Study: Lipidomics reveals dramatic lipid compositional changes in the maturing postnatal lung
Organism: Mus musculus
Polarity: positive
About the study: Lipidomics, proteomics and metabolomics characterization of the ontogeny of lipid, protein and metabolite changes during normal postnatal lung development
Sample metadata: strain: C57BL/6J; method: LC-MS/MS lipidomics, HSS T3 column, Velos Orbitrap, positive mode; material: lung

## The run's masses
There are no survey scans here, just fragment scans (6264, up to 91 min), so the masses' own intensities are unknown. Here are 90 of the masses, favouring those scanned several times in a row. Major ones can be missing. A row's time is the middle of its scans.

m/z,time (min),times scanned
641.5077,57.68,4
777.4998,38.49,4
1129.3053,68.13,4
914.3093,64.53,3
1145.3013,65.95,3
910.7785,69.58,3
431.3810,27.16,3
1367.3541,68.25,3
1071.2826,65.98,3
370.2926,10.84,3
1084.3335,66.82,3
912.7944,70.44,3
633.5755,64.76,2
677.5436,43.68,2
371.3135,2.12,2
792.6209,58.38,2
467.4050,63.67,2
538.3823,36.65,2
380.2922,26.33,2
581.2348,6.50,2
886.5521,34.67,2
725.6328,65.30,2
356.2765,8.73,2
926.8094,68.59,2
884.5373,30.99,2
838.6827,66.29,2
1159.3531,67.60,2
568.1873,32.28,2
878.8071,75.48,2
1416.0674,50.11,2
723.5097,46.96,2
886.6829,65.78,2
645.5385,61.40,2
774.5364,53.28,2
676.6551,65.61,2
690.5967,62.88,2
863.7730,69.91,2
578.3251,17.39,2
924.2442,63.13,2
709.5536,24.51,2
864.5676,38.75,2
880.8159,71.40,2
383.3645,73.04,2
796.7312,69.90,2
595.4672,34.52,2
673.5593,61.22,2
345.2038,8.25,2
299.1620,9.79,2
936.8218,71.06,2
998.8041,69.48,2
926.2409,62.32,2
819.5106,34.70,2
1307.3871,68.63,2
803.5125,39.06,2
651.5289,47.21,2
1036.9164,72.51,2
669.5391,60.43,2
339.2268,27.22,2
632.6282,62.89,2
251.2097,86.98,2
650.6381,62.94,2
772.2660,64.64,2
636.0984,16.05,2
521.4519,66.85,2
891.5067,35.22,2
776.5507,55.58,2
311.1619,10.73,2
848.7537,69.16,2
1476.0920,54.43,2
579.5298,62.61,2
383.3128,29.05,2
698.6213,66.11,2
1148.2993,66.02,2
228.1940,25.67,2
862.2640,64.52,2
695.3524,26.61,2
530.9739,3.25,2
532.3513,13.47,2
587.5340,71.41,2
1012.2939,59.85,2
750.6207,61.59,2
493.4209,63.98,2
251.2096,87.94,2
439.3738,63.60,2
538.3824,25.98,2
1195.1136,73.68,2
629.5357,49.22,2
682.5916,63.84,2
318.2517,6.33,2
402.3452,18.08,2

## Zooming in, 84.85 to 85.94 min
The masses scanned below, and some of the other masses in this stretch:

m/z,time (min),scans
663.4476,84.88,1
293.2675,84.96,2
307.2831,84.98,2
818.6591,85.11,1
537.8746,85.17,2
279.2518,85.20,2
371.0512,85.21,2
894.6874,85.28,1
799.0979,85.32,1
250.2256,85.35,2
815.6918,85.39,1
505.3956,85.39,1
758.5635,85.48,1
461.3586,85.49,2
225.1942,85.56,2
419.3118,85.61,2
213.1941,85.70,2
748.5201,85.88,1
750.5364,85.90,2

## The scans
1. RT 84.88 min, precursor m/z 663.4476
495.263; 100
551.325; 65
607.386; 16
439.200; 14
[M+H]+ of C42H63O4P; probably Tris(2,4-di-tert-butylphenyl)phosphate, CC(C)(C)c1ccc(OP(=O)(Oc2ccc(C(C)(C)C)cc2C(C)(C)C)Oc2ccc(C(C)(C)C)cc2C(C)(C)C)c(C(C)(C)C)c1 or a near isomer. Likely class: Organic phosphoric acids and derivatives.
Chance of each structure for C42H63O4P [M+H]+: 40% Tris(2,4-di-tert-butylphenyl)phosphate, CC(C)(C)c1ccc(OP(=O)(Oc2ccc(C(C)(C)C)cc2C(C)(C)C)Oc2ccc(C(C)(C)C)cc2C(C)(C)C)c(C(C)(C)C)c1 | 4% tris(3,5-ditert-butylphenyl) phosphate, CC(C)(C)c1cc(OP(=O)(Oc2cc(C(C)(C)C)cc(C(C)(C)C)c2)Oc2cc(C(C)(C)C)cc(C(C)(C)C)c2)cc(C(C)(C)C)c1 | 56% other
Peak formulas, by exact mass: 439.200: C26H32O4P+ | 495.263: C30H40O4P+ | 551.325: C34H48O4P+ | 607.386: C38H56O4P+

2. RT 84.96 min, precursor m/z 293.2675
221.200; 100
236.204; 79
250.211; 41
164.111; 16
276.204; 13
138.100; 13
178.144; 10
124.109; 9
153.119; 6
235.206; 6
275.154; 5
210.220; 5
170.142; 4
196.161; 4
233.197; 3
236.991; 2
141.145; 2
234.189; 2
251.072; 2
Ion formula C17H33N4+; adduct and structure open. A better scan would help confirm this. Much of the strong signal is not assigned to this ion.

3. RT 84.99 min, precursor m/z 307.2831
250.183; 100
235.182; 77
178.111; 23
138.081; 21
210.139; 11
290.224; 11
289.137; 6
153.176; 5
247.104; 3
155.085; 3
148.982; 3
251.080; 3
Ion formula C18H35N4+; adduct and structure open. A better scan would help confirm this. Much of the strong signal is not assigned to this ion.

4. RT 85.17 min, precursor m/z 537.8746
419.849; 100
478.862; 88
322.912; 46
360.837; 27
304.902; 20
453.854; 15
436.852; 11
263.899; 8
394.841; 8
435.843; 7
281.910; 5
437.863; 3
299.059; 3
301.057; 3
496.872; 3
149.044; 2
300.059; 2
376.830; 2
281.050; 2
Likely inorganic or metal-containing ion.

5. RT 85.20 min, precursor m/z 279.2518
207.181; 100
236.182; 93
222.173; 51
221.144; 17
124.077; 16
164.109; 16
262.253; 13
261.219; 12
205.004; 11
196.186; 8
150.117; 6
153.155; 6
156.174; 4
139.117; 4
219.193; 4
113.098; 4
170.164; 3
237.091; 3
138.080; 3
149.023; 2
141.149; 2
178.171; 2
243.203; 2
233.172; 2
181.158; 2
Best ion formula, uncertain: C16H31N4+. A better scan would help confirm this. Much of the strong signal is not assigned to this ion.

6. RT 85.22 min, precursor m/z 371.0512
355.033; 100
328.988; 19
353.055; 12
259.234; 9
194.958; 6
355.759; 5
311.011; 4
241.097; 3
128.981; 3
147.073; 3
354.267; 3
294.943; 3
Likely metal adduct ion. A better scan would help confirm this.

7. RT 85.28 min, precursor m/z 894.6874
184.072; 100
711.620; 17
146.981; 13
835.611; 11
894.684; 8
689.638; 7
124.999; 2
Likely the lipid PC 44:4 (C52H96NO8P, [M+H]+).
Peak formulas, by exact mass: 184.072: C5H15NO4P+ | 689.638: C45H85O4+ | 894.684: C52H97NO8P+ precursor

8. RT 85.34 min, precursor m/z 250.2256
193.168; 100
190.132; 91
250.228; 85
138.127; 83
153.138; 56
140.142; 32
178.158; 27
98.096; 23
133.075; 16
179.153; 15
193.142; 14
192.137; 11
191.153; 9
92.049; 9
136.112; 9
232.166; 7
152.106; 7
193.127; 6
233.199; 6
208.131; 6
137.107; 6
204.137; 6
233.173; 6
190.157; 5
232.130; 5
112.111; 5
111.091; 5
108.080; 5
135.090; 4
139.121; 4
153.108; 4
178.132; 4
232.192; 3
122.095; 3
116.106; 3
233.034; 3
Low-mass fragments fit 153.138 C9H17N2+, 140.142 C9H18N+, 138.127 C9H16N+, 137.107 C8H13N2+, 136.112 C9H14N+, 112.111 C7H14N+, 98.096 C6H12N+, 92.049 C6H6N+.

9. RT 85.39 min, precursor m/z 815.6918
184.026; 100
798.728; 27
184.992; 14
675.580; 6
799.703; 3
Best ion formula, uncertain: C47H96N2O6P+. Another ion of the same compound would help confirm this.

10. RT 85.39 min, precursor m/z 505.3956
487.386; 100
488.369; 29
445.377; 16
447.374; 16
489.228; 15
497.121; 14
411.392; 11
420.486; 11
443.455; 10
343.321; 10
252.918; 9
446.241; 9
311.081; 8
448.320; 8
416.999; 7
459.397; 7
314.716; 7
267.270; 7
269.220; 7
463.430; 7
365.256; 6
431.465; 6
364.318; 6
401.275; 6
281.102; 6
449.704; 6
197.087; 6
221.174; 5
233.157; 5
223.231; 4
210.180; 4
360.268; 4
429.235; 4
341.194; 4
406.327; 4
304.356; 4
Ion formula C30H53N2O4+; adduct and structure open.
Peak formulas, by exact mass: 221.174: C11H25O4+ | 269.220: C15H29N2O2+ | 364.318: C23H42NO2+ | 445.377: C28H49N2O2+ | 487.386: C30H51N2O3+ | 488.369: C30H50NO4+

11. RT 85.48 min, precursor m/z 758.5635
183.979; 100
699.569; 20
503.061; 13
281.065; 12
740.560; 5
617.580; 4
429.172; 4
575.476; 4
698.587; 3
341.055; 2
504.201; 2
Ion formula C42H81NO8P+; adduct and structure open. Likely class: Glycerophospholipids.

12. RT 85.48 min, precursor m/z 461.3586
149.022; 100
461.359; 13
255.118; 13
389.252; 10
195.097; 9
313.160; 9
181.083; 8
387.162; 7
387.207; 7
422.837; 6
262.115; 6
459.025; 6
Likely formula C29H48O4 ([M+H]+, ion C29H49O4+). Likely class: Benzene and substituted derivatives.
Chance of each structure for C29H48O4 [M+H]+: 20% 1-O-decyl 2-O-undecyl benzene-1,2-dicarboxylate, CCCCCCCCCCCOC(=O)c1ccccc1C(=O)OCCCCCCCCCC | 7% 2-henicosoxycarbonylbenzoic acid, CCCCCCCCCCCCCCCCCCCCCOC(=O)c1ccccc1C(=O)O | 73% other
Peak formulas, by exact mass: 149.022: C8H5O3+ | 461.359: C29H49O4+ precursor

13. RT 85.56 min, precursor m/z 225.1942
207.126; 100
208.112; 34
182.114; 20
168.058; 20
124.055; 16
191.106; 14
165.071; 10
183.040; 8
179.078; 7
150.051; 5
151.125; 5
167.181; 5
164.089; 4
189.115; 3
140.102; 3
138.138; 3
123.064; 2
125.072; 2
Ion formula C13H25N2O+; adduct and structure open. A better scan would help confirm this. Much of the strong signal is not assigned to this ion.

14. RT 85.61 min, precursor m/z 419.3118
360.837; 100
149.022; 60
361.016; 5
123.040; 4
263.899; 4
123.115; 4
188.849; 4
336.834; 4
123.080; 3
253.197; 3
Likely formula C26H42O4 ([M+H]+, ion C26H43O4+). Much of the strong signal is not assigned to this ion.

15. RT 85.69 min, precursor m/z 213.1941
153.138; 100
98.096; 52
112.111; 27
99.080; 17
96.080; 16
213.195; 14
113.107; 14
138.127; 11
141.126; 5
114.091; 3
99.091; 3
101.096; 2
Likely formula C12H24N2O ([M+H]+, ion C12H25N2O+).
Peak formulas, by exact mass: 96.080: C6H10N+ | 98.096: C6H12N+ | 99.080: C6H11O+ | 112.111: C7H14N+ | 113.107: C6H13N2+ | 138.127: C9H16N+ | 141.126: C9H17O+ | 153.138: C9H17N2+ | 213.195: C12H25N2O+ precursor

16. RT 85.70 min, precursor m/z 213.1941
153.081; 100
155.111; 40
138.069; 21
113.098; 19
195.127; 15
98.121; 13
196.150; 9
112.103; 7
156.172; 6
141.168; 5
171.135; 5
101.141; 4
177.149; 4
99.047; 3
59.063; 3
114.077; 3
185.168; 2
Best ion formula, uncertain: C12H25N2O+. A better scan would help confirm this. Much of the strong signal is not assigned to this ion.

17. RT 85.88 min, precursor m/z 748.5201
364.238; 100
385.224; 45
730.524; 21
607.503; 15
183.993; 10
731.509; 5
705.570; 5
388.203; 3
Mass differences fit C2H8NO4P to 607.503. Ranked ion formulas (unconfirmed): C43H75NO7P+ 0.48; C41H76NNaO7P+ 0.17.

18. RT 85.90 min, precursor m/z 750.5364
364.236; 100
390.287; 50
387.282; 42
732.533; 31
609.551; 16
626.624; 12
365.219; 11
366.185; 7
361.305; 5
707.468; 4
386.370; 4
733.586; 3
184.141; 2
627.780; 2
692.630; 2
Ion formula C43H77NO7P+; adduct and structure open. Likely class: Glycerophospholipids. A better scan would help confirm this.

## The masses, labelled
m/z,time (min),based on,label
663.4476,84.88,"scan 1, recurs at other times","likely Tris(2,4-di-tert-butylphenyl)phosphate or an isomer, C42H63O4P [M+H]+, usually a lab contaminant (perhaps background, or a peak's tail)"
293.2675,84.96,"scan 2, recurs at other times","probably C17H33N4+ (the spectrum may be mixed) (perhaps background, or a peak's tail)"
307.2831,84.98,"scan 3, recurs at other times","probably C18H35N4+ (the spectrum may be mixed) (perhaps background, or a peak's tail)"
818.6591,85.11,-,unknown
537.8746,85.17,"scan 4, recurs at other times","probably an inorganic or metal-containing ion (perhaps background, or a peak's tail)"
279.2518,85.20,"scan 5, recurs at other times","tentatively C16H31N4+ (the spectrum may be mixed) (perhaps background, or a peak's tail)"
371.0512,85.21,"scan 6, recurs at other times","probably a metal adduct ion (perhaps background, or a peak's tail)"
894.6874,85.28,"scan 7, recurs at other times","likely PC 44:4, C52H96NO8P [M+H]+ (perhaps background, or a peak's tail)"
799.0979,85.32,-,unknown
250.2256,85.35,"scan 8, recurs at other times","unknown (perhaps background, or a peak's tail)"
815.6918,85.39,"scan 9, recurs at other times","tentatively C47H96N2O6P+ (perhaps background, or a peak's tail)"
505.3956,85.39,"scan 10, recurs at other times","C30H53N2O4+ (perhaps background, or a peak's tail)"
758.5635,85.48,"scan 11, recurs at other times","C42H81NO8P+ (perhaps background, or a peak's tail)"
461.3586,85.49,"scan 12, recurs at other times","probably C29H48O4 [M+H]+ (perhaps background, or a peak's tail)"
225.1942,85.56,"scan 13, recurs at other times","probably C13H25N2O+ (the spectrum may be mixed) (perhaps background, or a peak's tail)"
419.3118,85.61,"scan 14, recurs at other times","probably C26H42O4 [M+H]+ (the spectrum may be mixed) (perhaps background, or a peak's tail)"
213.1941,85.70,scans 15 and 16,probably C12H24N2O [M+H]+
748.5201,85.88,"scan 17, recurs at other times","unknown (perhaps background, or a peak's tail)"
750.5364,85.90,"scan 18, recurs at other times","probably C43H77NO7P+ (perhaps background, or a peak's tail)"